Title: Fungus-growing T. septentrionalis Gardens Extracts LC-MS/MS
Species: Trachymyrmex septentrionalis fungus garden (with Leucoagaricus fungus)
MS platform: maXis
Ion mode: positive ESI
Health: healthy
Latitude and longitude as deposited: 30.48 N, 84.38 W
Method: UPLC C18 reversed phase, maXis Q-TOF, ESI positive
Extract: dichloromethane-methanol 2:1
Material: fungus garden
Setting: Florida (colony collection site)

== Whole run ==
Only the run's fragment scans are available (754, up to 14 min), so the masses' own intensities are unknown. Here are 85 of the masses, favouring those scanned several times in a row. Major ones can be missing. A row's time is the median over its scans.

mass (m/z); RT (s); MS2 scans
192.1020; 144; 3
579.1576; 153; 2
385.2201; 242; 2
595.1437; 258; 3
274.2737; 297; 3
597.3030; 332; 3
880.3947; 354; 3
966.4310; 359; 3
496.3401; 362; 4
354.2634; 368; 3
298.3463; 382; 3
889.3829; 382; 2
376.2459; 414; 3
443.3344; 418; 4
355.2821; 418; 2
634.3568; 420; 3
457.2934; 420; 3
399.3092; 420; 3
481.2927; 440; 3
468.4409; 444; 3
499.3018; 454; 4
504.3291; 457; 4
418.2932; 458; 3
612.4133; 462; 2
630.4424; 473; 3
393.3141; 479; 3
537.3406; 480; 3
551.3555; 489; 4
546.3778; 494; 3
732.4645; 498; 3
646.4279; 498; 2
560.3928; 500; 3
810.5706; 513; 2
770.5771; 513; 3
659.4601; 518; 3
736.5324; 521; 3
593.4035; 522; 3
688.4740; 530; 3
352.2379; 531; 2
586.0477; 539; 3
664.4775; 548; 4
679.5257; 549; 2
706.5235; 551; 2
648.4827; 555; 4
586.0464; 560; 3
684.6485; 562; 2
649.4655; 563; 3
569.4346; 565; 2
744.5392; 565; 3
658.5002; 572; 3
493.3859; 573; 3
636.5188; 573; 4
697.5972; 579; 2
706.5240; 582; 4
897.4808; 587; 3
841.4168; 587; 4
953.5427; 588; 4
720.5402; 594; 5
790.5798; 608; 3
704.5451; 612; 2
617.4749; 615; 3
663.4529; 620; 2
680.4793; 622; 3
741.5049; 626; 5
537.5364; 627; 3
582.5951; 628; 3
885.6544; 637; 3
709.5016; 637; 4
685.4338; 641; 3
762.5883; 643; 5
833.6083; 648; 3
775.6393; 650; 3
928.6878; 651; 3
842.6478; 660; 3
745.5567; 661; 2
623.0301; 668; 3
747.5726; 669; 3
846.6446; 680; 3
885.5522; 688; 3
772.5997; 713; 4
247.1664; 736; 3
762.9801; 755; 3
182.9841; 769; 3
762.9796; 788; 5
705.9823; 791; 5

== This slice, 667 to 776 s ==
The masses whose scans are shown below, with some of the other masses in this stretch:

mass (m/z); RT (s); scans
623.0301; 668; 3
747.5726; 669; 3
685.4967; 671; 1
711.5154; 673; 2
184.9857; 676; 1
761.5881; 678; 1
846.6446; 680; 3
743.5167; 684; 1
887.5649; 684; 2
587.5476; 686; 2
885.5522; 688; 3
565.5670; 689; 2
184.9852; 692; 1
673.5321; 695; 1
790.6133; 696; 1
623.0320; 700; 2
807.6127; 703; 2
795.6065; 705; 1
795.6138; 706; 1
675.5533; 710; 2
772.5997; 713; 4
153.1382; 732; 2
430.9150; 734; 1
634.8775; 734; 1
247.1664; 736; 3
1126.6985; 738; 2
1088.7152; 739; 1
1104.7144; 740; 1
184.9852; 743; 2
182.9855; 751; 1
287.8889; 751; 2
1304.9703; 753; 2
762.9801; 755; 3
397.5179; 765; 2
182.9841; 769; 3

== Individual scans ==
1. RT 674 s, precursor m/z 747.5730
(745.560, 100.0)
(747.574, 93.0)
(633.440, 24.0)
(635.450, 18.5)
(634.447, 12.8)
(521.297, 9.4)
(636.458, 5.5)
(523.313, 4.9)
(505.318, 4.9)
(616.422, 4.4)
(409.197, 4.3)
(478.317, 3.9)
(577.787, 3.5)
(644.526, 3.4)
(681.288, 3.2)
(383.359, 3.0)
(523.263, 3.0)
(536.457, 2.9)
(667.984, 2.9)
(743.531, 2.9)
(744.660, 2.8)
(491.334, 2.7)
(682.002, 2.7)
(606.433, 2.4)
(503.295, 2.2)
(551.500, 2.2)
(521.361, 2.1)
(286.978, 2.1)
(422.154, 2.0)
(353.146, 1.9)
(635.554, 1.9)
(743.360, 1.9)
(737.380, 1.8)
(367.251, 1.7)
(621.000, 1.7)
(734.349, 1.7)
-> Candidate ion formulas, none certain: C45H79O8+ 0.16.

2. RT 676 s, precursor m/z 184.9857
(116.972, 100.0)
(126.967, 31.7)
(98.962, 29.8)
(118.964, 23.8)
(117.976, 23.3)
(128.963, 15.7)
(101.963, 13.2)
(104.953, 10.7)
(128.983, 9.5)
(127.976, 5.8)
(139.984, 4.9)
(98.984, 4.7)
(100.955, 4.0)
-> Likely inorganic or metal-containing ion. (p = 0.80)

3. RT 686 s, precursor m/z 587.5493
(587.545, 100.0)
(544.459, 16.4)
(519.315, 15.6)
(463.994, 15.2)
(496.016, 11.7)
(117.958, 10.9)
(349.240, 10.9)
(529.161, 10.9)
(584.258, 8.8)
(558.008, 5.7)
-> Composition C36H72N2NaO2+; not identified further. This ion alone may not settle the call.

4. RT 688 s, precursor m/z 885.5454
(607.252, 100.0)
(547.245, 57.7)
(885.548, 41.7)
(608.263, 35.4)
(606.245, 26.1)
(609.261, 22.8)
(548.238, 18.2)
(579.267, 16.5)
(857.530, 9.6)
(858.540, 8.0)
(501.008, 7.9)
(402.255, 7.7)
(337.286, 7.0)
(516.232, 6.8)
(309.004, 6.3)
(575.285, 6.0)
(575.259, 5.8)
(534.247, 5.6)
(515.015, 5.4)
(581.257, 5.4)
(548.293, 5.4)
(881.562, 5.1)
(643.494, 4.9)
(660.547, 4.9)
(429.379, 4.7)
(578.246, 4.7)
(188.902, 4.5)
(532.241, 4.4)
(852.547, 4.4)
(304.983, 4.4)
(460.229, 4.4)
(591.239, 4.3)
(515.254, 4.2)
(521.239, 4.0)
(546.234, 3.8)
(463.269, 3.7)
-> Likely formula C55H72N4O6 ([M+H]+, ion C55H73N4O6+). (p = 0.82). Likely class: Tetrapyrroles and derivatives. This scan alone may not settle the call.
Peaks:
  337.286 C20H37N2O2+
  402.255 C26H32N3O+
  429.379 C23H49N4O3+
  460.229 C32H30NO2+
  515.254 C31H35N2O5+
  516.232 C33H30N3O3+
  521.239 C28H33N4O6+
  532.241 C30H34N3O6+
  547.245 C36H35O5+
  548.238 C33H32N4O4+•
  575.285 C32H39N4O6+
  606.245 C35H34N4O6+•
  607.252 C35H35N4O6+
  608.263 C35H36N4O6+•
  858.540 C54H72N3O6+ (HCN lost)
  885.548 C55H73N4O6+ (precursor)

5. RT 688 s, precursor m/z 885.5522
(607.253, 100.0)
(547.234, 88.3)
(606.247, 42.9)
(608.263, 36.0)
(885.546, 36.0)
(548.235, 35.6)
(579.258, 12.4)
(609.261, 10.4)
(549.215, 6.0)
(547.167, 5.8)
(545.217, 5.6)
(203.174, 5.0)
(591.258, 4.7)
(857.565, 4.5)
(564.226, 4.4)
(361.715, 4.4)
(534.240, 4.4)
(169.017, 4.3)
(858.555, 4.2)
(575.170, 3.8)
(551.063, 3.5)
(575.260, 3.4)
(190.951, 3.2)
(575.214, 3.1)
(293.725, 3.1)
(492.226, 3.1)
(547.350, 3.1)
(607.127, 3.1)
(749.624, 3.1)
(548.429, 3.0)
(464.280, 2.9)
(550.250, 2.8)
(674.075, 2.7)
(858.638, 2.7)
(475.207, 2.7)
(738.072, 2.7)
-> Likely formula C55H72N4O6 ([M+H]+, ion C55H73N4O6+). (p = 0.87).
Peaks:
  203.174 C10H23N2O2+
  534.240 C33H32N3O4+
  545.217 C33H29N4O4+
  547.234 C33H31N4O4+
  549.215 C32H29N4O5+
  579.258 C34H35N4O5+
  591.258 C35H35N4O5+
  606.247 C35H34N4O6+•
  607.253 C35H35N4O6+
  608.263 C35H36N4O6+•
  857.565 C54H73N4O5+ (CO lost)
  885.546 C55H73N4O6+ (precursor)

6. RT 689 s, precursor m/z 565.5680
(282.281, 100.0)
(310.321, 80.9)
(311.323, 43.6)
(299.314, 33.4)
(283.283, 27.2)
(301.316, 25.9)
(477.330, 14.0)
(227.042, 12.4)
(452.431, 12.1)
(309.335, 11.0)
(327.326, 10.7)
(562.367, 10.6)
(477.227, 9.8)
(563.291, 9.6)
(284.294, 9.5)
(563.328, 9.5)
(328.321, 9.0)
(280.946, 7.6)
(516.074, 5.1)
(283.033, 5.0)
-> Tentatively N-[2-(hexadecanoylamino)ethyl]octadecanamide, CCCCCCCCCCCCCCCCCC(=O)NCCNC(=O)CCCCCCCCCCCCCCC or a related isomer (C36H72N2O2, [M+H]+). This scan alone may not settle the call. (p = 0.68).
Peaks:
  282.281 C18H36NO+
  284.294 C18H38NO+
  327.326 C21H43O2+
  328.321 C20H42NO2+

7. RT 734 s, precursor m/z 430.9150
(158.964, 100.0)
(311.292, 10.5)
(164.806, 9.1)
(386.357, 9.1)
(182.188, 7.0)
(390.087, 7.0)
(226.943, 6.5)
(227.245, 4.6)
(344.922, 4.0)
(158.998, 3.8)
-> Likely salt cluster ion. This scan alone may not settle the call. (p = 0.86)

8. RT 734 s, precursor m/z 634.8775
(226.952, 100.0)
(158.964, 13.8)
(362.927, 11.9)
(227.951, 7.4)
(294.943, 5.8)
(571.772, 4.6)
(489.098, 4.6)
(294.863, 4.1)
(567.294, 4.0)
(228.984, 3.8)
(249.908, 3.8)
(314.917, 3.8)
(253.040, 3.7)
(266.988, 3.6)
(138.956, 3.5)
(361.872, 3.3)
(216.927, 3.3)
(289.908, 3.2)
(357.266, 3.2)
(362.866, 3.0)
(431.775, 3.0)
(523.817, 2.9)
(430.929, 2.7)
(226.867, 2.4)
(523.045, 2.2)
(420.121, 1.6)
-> Likely salt cluster ion. (p = 0.80)

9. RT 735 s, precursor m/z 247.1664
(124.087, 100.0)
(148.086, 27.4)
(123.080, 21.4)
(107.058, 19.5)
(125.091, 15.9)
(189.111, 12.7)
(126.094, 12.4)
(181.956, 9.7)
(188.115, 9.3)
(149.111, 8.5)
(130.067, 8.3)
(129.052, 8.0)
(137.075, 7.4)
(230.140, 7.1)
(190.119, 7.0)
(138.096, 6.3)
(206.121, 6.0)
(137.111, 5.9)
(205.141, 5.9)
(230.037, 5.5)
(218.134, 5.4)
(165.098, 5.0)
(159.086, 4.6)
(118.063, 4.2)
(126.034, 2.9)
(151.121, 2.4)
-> Composition C12H19N6+; not identified further. This scan alone may not settle the call. (p = 0.95).
Peaks:
  123.080 C6H9N3+•
  124.087 C6H10N3+
  230.140 C12H16N5+ (NH3 lost)

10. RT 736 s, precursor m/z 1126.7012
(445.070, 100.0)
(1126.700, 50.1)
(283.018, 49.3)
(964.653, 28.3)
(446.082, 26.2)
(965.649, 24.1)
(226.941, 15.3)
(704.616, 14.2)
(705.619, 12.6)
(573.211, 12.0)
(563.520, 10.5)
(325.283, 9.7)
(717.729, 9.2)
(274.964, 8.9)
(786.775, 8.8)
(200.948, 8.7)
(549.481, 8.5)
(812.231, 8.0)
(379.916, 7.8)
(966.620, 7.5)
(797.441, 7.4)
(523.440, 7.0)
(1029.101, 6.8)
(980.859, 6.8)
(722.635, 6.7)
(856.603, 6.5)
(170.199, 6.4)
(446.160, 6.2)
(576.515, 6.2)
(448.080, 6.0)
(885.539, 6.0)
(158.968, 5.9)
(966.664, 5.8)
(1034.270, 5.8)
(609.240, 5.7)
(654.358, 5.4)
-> Best ion formula, uncertain: C54H106NNaO19P+. This ion alone may not settle the call.

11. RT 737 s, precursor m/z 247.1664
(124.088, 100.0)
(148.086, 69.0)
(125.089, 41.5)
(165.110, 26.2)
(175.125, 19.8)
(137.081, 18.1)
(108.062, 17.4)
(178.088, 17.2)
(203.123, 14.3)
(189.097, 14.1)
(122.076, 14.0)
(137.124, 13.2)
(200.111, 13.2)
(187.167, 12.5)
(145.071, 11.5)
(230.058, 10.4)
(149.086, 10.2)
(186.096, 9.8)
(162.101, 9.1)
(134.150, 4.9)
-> Composition C12H19N6+; not identified further. This scan alone may not settle the call.

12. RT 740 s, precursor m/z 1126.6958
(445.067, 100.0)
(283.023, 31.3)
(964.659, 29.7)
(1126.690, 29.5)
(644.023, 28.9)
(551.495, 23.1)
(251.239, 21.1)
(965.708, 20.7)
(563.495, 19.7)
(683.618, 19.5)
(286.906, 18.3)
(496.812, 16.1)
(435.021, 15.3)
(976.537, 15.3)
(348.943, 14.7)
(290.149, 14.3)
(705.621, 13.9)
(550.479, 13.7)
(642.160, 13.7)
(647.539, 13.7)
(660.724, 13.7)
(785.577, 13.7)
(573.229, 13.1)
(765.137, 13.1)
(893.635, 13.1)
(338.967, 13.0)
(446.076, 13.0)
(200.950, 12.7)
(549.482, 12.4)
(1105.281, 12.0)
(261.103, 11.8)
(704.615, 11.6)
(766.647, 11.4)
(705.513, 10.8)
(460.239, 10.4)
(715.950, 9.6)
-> Best ion formula, uncertain: C54H106NNaO19P+. This ion alone may not settle the call.

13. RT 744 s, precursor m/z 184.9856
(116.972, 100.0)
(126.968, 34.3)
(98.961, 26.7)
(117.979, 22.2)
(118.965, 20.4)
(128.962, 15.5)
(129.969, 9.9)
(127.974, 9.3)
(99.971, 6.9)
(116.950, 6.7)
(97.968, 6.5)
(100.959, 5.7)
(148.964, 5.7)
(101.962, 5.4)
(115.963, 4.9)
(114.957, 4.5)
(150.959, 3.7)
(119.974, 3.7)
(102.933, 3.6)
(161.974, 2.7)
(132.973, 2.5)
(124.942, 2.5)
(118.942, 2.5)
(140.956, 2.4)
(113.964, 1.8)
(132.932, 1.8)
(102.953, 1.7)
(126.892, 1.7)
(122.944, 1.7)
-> Likely inorganic or metal-containing ion. (p = 0.80)

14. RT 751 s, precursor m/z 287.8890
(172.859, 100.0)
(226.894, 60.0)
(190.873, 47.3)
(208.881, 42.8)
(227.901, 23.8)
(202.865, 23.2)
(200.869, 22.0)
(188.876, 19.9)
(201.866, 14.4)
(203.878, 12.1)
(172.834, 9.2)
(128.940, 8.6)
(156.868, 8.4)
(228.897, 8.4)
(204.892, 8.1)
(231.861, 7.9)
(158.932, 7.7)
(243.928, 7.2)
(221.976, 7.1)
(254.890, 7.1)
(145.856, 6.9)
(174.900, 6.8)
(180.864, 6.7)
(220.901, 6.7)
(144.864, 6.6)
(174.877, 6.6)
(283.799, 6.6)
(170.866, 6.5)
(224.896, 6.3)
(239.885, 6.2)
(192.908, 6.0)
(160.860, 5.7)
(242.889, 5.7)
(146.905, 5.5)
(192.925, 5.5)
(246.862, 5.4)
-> Best ion formula, uncertain: C4H5Cl2KNO5S+. This scan alone may not settle the call. Much of the strong signal is not assigned to this ion.

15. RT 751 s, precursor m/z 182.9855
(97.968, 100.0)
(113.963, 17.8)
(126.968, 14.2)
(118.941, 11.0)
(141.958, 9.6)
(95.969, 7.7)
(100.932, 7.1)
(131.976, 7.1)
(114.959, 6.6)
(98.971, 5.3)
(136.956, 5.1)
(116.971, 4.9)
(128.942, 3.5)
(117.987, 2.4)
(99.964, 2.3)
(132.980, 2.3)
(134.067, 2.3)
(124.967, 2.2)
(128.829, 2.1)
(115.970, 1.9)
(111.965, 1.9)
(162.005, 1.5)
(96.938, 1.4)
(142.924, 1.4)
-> Likely inorganic or metal-containing ion. (p = 0.80)

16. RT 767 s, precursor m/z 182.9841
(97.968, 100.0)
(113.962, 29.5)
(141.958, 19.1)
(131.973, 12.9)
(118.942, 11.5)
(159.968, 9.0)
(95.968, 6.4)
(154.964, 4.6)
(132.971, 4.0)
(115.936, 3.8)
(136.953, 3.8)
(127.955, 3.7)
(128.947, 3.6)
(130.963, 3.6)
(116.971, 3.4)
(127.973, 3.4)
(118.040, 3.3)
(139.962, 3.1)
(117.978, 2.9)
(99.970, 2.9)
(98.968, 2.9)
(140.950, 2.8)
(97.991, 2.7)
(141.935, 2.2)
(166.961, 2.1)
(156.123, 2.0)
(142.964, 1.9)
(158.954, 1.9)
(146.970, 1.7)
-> Likely inorganic or metal-containing ion. (p = 0.80)

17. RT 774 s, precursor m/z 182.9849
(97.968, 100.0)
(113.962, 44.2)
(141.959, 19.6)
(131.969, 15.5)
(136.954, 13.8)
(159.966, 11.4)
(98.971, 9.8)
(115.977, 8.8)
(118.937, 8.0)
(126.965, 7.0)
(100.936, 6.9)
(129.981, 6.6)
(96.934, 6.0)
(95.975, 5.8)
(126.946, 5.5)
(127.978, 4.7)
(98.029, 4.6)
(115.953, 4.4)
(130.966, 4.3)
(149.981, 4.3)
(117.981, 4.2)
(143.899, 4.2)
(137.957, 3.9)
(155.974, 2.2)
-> Likely inorganic or metal-containing ion. (p = 0.80)

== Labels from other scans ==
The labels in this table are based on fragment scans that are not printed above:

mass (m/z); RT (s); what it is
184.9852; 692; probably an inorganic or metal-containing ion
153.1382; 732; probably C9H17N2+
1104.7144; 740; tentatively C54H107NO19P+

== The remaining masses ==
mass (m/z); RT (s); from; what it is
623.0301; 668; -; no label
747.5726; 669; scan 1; no label
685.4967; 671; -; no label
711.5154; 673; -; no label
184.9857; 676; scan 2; probably an inorganic or metal-containing ion
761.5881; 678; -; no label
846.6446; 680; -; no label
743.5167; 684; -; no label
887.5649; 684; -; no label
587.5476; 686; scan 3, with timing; probably [M+Na]+ of the molecule that gives 565.5670 (tentatively N-[2-(hexadecanoylamino)ethyl]octadecanamide or an isomer), usually a lab contaminant
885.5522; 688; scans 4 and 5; probably C55H72N4O6 [M+H]+
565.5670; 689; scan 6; tentatively N-[2-(hexadecanoylamino)ethyl]octadecanamide or an isomer, C36H72N2O2 [M+H]+, usually a lab contaminant
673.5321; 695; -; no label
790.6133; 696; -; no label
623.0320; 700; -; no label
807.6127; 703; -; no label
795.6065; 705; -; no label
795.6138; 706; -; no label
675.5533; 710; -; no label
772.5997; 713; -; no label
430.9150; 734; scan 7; probably a salt cluster ion
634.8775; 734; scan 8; probably a salt cluster ion
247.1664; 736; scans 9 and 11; probably C12H19N6+
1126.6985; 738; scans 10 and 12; tentatively C54H106NNaO19P+
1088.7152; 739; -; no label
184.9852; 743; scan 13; probably an inorganic or metal-containing ion
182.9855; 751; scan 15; probably an inorganic or metal-containing ion
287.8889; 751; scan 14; tentatively C4H5Cl2KNO5S+ (the spectrum may be mixed)
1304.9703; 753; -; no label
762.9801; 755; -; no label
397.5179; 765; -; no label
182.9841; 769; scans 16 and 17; probably an inorganic or metal-containing ion

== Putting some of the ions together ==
- At 689 s, 2 masses probably come from one molecule, tentatively N-[2-(hexadecanoylamino)ethyl]octadecanamide or an isomer (C36H72N2O2), usually a lab contaminant: 565.5670 [M+H]+ and 587.5476 [M+Na]+.